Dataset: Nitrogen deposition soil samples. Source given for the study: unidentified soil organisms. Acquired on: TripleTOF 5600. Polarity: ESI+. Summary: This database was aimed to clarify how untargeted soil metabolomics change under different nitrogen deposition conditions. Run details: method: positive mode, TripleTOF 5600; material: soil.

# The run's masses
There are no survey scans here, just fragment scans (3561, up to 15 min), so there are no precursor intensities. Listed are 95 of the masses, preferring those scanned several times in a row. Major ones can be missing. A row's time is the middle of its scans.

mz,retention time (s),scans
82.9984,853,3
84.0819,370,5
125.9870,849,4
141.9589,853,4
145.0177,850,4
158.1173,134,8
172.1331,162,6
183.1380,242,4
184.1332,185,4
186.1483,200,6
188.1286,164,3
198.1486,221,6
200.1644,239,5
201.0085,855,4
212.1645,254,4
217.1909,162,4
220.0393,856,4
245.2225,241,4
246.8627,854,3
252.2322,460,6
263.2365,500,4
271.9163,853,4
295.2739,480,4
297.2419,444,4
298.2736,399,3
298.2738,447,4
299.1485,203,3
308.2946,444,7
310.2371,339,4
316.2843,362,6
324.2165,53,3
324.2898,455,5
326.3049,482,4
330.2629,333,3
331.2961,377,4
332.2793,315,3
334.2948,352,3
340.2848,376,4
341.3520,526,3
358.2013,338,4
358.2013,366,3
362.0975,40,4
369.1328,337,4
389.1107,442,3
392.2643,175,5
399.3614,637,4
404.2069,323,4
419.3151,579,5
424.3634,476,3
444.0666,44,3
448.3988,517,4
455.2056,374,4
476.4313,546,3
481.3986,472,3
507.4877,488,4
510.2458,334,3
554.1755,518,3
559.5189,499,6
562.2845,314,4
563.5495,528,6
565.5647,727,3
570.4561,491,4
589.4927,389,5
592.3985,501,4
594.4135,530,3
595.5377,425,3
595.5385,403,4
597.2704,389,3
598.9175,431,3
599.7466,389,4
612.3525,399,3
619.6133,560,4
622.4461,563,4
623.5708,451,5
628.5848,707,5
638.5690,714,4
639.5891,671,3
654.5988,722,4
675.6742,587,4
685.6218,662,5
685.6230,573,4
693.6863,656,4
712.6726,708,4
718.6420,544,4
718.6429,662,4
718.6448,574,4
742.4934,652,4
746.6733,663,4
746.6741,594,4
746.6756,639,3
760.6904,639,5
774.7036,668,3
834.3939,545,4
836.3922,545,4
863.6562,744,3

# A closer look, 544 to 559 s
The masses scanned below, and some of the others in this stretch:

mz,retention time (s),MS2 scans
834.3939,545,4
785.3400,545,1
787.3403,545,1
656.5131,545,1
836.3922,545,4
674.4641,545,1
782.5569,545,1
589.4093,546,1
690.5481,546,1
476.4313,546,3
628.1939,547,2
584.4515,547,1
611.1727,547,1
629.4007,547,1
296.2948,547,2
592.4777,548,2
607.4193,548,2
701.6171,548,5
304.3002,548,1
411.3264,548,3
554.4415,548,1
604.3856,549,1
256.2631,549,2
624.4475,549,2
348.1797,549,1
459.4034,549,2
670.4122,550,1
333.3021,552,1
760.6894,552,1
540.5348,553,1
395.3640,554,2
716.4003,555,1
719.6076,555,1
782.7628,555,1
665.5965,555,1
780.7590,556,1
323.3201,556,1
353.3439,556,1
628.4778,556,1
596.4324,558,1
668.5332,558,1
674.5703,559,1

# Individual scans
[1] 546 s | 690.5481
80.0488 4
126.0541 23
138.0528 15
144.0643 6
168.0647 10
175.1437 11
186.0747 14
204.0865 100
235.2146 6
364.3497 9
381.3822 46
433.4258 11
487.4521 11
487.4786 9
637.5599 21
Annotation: Ion formula probably C38H76NO9+. Another ion of the same compound would help confirm this.
Peak formulas, by exact mass: m/z 80.0488 C5H6N+ | m/z 126.0541 C6H8NO2+ | m/z 144.0643 C6H10NO3+ | m/z 168.0647 C8H10NO3+ | m/z 186.0747 C8H12NO4+ | m/z 204.0865 C8H14NO5+

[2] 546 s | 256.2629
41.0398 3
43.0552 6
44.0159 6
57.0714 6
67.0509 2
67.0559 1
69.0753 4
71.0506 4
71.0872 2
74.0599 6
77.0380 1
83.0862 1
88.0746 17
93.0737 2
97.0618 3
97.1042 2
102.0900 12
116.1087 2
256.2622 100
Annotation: C16H34NO+; most likely C16H33NO as [M+H]+. No structure assigned.
Peak formulas, by exact mass: m/z 41.0398 C3H5+ | m/z 43.0552 C3H7+ | m/z 57.0714 C4H9+ | m/z 67.0559 C5H7+ | m/z 71.0506 C4H7O+ | m/z 71.0872 C5H11+ | m/z 74.0599 C3H8NO+ | m/z 83.0862 C6H11+ | m/z 88.0746 C4H10NO+ | m/z 102.0900 C5H12NO+ | m/z 256.2622 C16H34NO+ (precursor)

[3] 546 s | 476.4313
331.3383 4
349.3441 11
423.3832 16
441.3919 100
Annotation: Likely the lipid MG 24:0;O (C27H54O5, [M+NH4]+).
Peak formulas, by exact mass: m/z 331.3383 C24H43+ | m/z 349.3441 C24H45O+ | m/z 423.3832 C27H51O3+ (loss of 2 H2O + NH3) | m/z 441.3919 C27H53O4+ (loss of H2O + NH3)

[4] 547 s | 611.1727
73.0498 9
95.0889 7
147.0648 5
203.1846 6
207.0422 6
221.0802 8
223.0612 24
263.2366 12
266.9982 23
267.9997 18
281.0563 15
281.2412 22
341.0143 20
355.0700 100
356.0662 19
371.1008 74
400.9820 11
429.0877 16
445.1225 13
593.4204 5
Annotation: Reads as siloxane background ion.

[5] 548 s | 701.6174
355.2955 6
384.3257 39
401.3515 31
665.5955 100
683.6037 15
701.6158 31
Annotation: Tentatively CCCCCCC(O)CCCCCCCCCCC(=O)NCc1cccc(CNC(=O)CCCCCCCCCCC(O)CCCCCC)c1 or a related isomer (C44H80N2O4, [M+H]+).
Peak formulas, by exact mass: m/z 355.2955 C20H39N2O3+ | m/z 384.3257 C26H42NO+ | m/z 401.3515 C26H45N2O+ | m/z 665.5955 C44H77N2O2+ (loss of 2 H2O) | m/z 683.6037 C44H79N2O3+ (loss of H2O) | m/z 701.6158 C44H81N2O4+ (precursor)

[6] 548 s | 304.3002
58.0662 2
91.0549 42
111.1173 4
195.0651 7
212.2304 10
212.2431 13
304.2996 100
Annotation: [M]+ of C21H38N: Benzododecinium, CCCCCCCCCCCC[N+](C)(C)Cc1ccccc1, or an isomer much like it. This scan alone may not settle the call.
Peak formulas, by exact mass: m/z 58.0662 C3H8N+ | m/z 91.0549 C7H7+ | m/z 111.1173 C8H15+ | m/z 304.2996 C21H38N+ (precursor)

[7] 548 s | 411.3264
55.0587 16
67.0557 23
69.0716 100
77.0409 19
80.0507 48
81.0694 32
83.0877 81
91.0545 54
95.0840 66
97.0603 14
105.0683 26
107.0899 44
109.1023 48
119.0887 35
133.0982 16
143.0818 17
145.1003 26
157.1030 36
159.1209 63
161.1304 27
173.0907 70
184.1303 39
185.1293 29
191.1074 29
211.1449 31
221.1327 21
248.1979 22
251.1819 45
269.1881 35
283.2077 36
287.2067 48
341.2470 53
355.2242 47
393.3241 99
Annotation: Small ions: 109.1023 C8H13+, 91.0545 C7H7+, 80.0507 C5H6N+, 69.0716 C5H9+, 67.0557 C5H7+.

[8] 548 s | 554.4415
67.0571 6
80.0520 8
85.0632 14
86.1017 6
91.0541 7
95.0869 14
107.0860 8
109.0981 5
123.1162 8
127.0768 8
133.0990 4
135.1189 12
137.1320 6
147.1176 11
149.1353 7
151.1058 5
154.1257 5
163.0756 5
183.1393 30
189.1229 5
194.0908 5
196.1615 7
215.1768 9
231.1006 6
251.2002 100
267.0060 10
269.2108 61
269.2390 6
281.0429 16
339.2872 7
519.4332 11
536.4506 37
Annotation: Ion formula probably C32H60NO6+.
Peak formulas, by exact mass: m/z 85.0632 C5H9O+ | m/z 91.0541 C7H7+ | m/z 95.0869 C7H11+ | m/z 107.0860 C8H11+ | m/z 123.1162 C9H15+ | m/z 127.0768 C7H11O2+ | m/z 137.1320 C10H17+ | m/z 147.1176 C11H15+ | m/z 163.0756 C10H11O2+ | m/z 183.1393 C11H19O2+ | m/z 231.1006 C14H15O3+ | m/z 251.2002 C16H27O2+ | m/z 269.2108 C16H29O3+ | m/z 339.2872 C21H39O3+

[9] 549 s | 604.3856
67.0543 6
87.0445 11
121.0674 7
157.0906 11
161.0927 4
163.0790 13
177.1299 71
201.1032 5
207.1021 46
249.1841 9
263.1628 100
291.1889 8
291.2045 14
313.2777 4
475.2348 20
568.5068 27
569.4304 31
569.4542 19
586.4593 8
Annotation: Tentatively Cc1cc(CCC(=O)OCCOCCOCCOC(=O)CCc2cc(C)c(O)c(C(C)(C)C)c2)cc(C(C)(C)C)c1O or a related isomer (C34H50O8, [M+NH4]+). Likely class: Benzene and substituted derivatives.
Possible structures for C34H50O8 [M+NH4]+ (probability): Cc1cc(CCC(=O)OCCOCCOCCOC(=O)CCc2cc(C)c(O)c(C(C)(C)C)c2)cc(C(C)(C)C)c1O 0.31 | other 0.69
Peak formulas, by exact mass: m/z 67.0543 C5H7+ | m/z 87.0445 C4H7O2+ | m/z 207.1021 C12H15O3+ | m/z 249.1841 C16H25O2+ | m/z 263.1628 C16H23O3+ | m/z 475.2348 C26H35O8+

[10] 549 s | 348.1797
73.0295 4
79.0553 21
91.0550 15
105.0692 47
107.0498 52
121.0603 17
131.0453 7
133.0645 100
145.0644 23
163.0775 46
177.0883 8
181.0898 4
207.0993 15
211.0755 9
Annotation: C19H26NO5+; most likely C19H22O5 as [M+NH4]+. No structure assigned.
Possible structures for C19H22O5 [M+NH4]+ (probability): OCC(O)COc1ccc(Cc2ccc(OCC3CO3)cc2)cc1 0.14 | OCC(O)COc1ccccc1Cc1ccccc1OCC1CO1 0.06 | OCC(O)COc1ccccc1Cc1ccc(OCC2CO2)cc1 0.05 | other 0.75
Peak formulas, by exact mass: m/z 73.0295 C3H5O2+ | m/z 79.0553 C6H7+ | m/z 91.0550 C7H7+ | m/z 105.0692 C8H9+ | m/z 107.0498 C7H7O+ | m/z 133.0645 C9H9O+ | m/z 145.0644 C10H9O+ | m/z 207.0993 C12H15O3+

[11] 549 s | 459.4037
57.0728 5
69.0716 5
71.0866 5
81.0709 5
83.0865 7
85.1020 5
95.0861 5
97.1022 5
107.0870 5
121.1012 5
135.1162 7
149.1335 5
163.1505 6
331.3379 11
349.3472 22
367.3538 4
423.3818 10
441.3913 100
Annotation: Elutes with scan 3, and the two masses fit one molecule, C27H54O5, as [M+NH4]+ there and [M+H]+ here. Likely the lipid MG 24:0;O (C27H54O5, [M+H]+).
Peak formulas, by exact mass: m/z 69.0716 C5H9+ | m/z 71.0866 C5H11+ | m/z 81.0709 C6H9+ | m/z 83.0865 C6H11+ | m/z 85.1020 C6H13+ | m/z 95.0861 C7H11+ | m/z 97.1022 C7H13+ | m/z 107.0870 C8H11+ | m/z 121.1012 C9H13+ | m/z 135.1162 C10H15+ | m/z 149.1335 C11H17+ | m/z 331.3379 C24H43+ | m/z 349.3472 C24H45O+ | m/z 367.3538 C24H47O2+ (loss of C3H8O3) | m/z 423.3818 C27H51O3+ (loss of 2 H2O) | m/z 441.3913 C27H53O4+ (loss of H2O)

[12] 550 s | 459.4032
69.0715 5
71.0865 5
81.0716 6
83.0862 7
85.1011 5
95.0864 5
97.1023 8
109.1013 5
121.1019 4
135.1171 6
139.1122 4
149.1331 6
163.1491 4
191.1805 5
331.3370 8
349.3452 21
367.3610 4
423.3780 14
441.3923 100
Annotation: Comes out with scan 3, and the two masses fit one molecule, C27H54O5, as [M+NH4]+ there and [M+H]+ here. Likely the lipid MG 24:0;O (C27H54O5, [M+H]+).
Peak formulas, by exact mass: m/z 69.0715 C5H9+ | m/z 71.0865 C5H11+ | m/z 81.0716 C6H9+ | m/z 83.0862 C6H11+ | m/z 85.1011 C6H13+ | m/z 95.0864 C7H11+ | m/z 97.1023 C7H13+ | m/z 109.1013 C8H13+ | m/z 121.1019 C9H13+ | m/z 135.1171 C10H15+ | m/z 139.1122 C9H15O+ | m/z 149.1331 C11H17+ | m/z 163.1491 C12H19+ | m/z 191.1805 C14H23+ | m/z 331.3370 C24H43+ | m/z 349.3452 C24H45O+ | m/z 367.3610 C24H47O2+ (loss of C3H8O3) | m/z 441.3923 C27H53O4+ (loss of H2O)

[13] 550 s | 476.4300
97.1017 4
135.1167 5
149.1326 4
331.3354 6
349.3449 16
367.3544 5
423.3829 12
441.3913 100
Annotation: Likely the lipid MG 24:0;O (C27H54O5, [M+NH4]+).
Peak formulas, by exact mass: m/z 97.1017 C7H13+ | m/z 135.1167 C10H15+ | m/z 149.1326 C11H17+ | m/z 331.3354 C24H43+ | m/z 349.3449 C24H45O+ | m/z 367.3544 C24H47O2+ | m/z 423.3829 C27H51O3+ (loss of 2 H2O + NH3) | m/z 441.3913 C27H53O4+ (loss of H2O + NH3)

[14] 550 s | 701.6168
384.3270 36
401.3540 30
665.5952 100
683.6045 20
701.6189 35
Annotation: Tentatively CCCCCCC(O)CCCCCCCCCCC(=O)NCc1cccc(CNC(=O)CCCCCCCCCCC(O)CCCCCC)c1 or a related isomer (C44H80N2O4, [M+H]+).
Peak formulas, by exact mass: m/z 384.3270 C26H42NO+ | m/z 401.3540 C26H45N2O+ | m/z 665.5952 C44H77N2O2+ (loss of 2 H2O) | m/z 683.6045 C44H79N2O3+ (loss of H2O) | m/z 701.6189 C44H81N2O4+ (precursor)

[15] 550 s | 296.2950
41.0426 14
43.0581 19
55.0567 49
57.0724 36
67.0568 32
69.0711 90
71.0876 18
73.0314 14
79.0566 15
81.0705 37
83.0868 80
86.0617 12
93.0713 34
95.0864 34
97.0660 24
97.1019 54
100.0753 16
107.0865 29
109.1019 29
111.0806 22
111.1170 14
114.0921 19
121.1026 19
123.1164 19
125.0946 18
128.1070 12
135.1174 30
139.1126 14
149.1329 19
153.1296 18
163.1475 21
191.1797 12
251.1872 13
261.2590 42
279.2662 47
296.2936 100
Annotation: Tentatively the lipid FA 19:1 amide (C19H37NO, [M+H]+).
Peak formulas, by exact mass: m/z 69.0711 C5H9+ | m/z 81.0705 C6H9+ | m/z 83.0868 C6H11+ | m/z 86.0617 C4H8NO+ | m/z 93.0713 C7H9+ | m/z 95.0864 C7H11+ | m/z 97.0660 C6H9O+ | m/z 97.1019 C7H13+ | m/z 100.0753 C5H10NO+ | m/z 107.0865 C8H11+ | m/z 109.1019 C8H13+ | m/z 111.0806 C7H11O+ | m/z 111.1170 C8H15+ | m/z 114.0921 C6H12NO+ | m/z 121.1026 C9H13+ | m/z 123.1164 C9H15+ | m/z 125.0946 C8H13O+ | m/z 128.1070 C7H14NO+ | m/z 135.1174 C10H15+ | m/z 139.1126 C9H15O+ | m/z 149.1329 C11H17+ | m/z 261.2590 C19H33+ (loss of H2O + NH3) | m/z 279.2662 C19H35O+ (loss of NH3) | m/z 296.2936 C19H38NO+ (precursor)

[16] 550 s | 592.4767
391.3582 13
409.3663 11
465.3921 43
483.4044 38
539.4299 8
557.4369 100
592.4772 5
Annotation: Tentatively bis[(2S)-2,3-dihydroxypropyl] hexacosanedioate, O=C(CCCCCCCCCCCCCCCCCCCCCCCCC(=O)OCC(O)CO)OCC(O)CO or a related isomer (C32H62O8, [M+NH4]+).
Peak formulas, by exact mass: m/z 465.3921 C29H53O4+ | m/z 483.4044 C29H55O5+ | m/z 539.4299 C32H59O6+ (loss of 2 H2O + NH3) | m/z 557.4369 C32H61O7+ (loss of H2O + NH3) | m/z 592.4772 C32H66NO8+ (precursor)

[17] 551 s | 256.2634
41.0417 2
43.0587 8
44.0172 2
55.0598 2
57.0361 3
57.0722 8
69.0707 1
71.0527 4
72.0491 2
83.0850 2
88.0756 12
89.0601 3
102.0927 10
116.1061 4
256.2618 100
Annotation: C16H34NO+; most likely C16H33NO as [M+H]+. No structure assigned.

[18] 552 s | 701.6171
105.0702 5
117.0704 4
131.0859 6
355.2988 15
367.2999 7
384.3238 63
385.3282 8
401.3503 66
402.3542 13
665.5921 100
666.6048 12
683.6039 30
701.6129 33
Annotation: Tentatively CCCCCCC(O)CCCCCCCCCCC(=O)NCc1cccc(CNC(=O)CCCCCCCCCCC(O)CCCCCC)c1 or a related isomer (C44H80N2O4, [M+H]+). Likely class: Fatty Acyls.
Peak formulas, by exact mass: m/z 105.0702 C8H9+ | m/z 117.0704 C9H9+ | m/z 131.0859 C10H11+ | m/z 367.2999 C26H39O+ | m/z 384.3238 C26H42NO+ | m/z 401.3503 C26H45N2O+ | m/z 665.5921 C44H77N2O2+ (loss of 2 H2O) | m/z 683.6039 C44H79N2O3+ (loss of H2O) | m/z 701.6129 C44H81N2O4+ (precursor)

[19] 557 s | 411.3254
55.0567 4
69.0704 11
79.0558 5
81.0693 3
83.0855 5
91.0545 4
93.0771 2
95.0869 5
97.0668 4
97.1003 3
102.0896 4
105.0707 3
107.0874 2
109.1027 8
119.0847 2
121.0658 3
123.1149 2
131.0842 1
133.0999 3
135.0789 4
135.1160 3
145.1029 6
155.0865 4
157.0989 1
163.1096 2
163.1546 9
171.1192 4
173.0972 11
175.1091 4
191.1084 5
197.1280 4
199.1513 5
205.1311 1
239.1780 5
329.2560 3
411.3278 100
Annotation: Ion formula probably C28H43O2+.
Peak formulas, by exact mass: m/z 69.0704 C5H9+ | m/z 79.0558 C6H7+ | m/z 81.0693 C6H9+ | m/z 83.0855 C6H11+ | m/z 91.0545 C7H7+ | m/z 95.0869 C7H11+ | m/z 97.1003 C7H13+ | m/z 105.0707 C8H9+ | m/z 109.1027 C8H13+ | m/z 119.0847 C9H11+ | m/z 121.0658 C8H9O+ | m/z 131.0842 C10H11+ | m/z 133.0999 C10H13+ | m/z 135.0789 C9H11O+ | m/z 135.1160 C10H15+ | m/z 145.1029 C11H13+ | m/z 155.0865 C12H11+ | m/z 173.0972 C12H13O+ | m/z 191.1084 C12H15O2+ | m/z 239.1780 C18H23+ | m/z 411.3278 C28H43O2+ (precursor)

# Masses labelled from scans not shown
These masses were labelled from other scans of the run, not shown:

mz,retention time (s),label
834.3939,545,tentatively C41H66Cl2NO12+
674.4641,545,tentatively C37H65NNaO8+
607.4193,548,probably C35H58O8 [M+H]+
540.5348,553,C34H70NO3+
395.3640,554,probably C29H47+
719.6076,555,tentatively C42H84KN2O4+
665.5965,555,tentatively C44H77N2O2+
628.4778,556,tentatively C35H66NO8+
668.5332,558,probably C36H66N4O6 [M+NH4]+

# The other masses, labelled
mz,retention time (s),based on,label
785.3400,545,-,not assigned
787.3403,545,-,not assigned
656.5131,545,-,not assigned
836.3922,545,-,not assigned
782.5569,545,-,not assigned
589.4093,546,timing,probably [M+H-H2O]+ of the molecule that gives 607.4193 (C35H58O8)
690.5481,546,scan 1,tentatively C38H76NO9+
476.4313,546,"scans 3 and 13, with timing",probably [M+NH4]+ of the molecule that gives 459.4034 (likely MG 24:0;O)
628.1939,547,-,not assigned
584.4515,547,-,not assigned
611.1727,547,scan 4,probably a siloxane background ion
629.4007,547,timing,probably [M+Na]+ of the molecule that gives 607.4193 (C35H58O8)
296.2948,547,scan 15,"tentatively FA 19:1 amide, C19H37NO [M+H]+, usually a lab contaminant"
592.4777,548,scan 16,"tentatively bis[(2S)-2,3-dihydroxypropyl] hexacosanedioate or an isomer, C32H62O8 [M+NH4]+"
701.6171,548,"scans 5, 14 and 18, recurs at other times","tentatively CCCCCCC(O)CCCCCCCCCCC(=O)NCc1cccc(CNC(=O)CCCCCCCCCCC(O)CCCCCC)c1 or an isomer, C44H80N2O4 [M+H]+, usually a lab contaminant (perhaps background, or a peak's tail)"
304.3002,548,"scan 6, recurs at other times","likely Benzododecinium or an isomer, C21H38N [M]+, usually a lab contaminant (perhaps background, or a peak's tail)"
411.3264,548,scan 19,tentatively C28H43O2+
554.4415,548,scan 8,tentatively C32H60NO6+
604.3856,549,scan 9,"tentatively Cc1cc(CCC(=O)OCCOCCOCCOC(=O)CCc2cc(C)c(O)c(C(C)(C)C)c2)cc(C(C)(C)C)c1O or an isomer, C34H50O8 [M+NH4]+, usually a lab contaminant"
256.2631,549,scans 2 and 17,probably C16H33NO [M+H]+
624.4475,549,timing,probably [M+NH4]+ of the molecule that gives 607.4193 (C35H58O8)
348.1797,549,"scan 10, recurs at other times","probably C19H22O5 [M+NH4]+ (perhaps background, or a peak's tail)"
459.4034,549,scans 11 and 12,"likely MG 24:0;O, C27H54O5 [M+H]+"
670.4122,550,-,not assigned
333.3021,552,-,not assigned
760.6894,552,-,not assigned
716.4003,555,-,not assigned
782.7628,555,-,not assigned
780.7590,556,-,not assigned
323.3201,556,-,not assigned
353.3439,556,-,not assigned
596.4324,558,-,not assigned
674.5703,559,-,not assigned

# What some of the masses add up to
- At 548 s, 4 masses probably come from one molecule, C35H58O8: 607.4193 [M+H]+, 629.4007 [M+Na]+, 624.4475 [M+NH4]+ and 589.4093 [M+H-H2O]+.
- At 549 s, 2 masses probably come from one molecule, likely MG 24:0;O (C27H54O5): 459.4034 [M+H]+ and 476.4313 [M+NH4]+.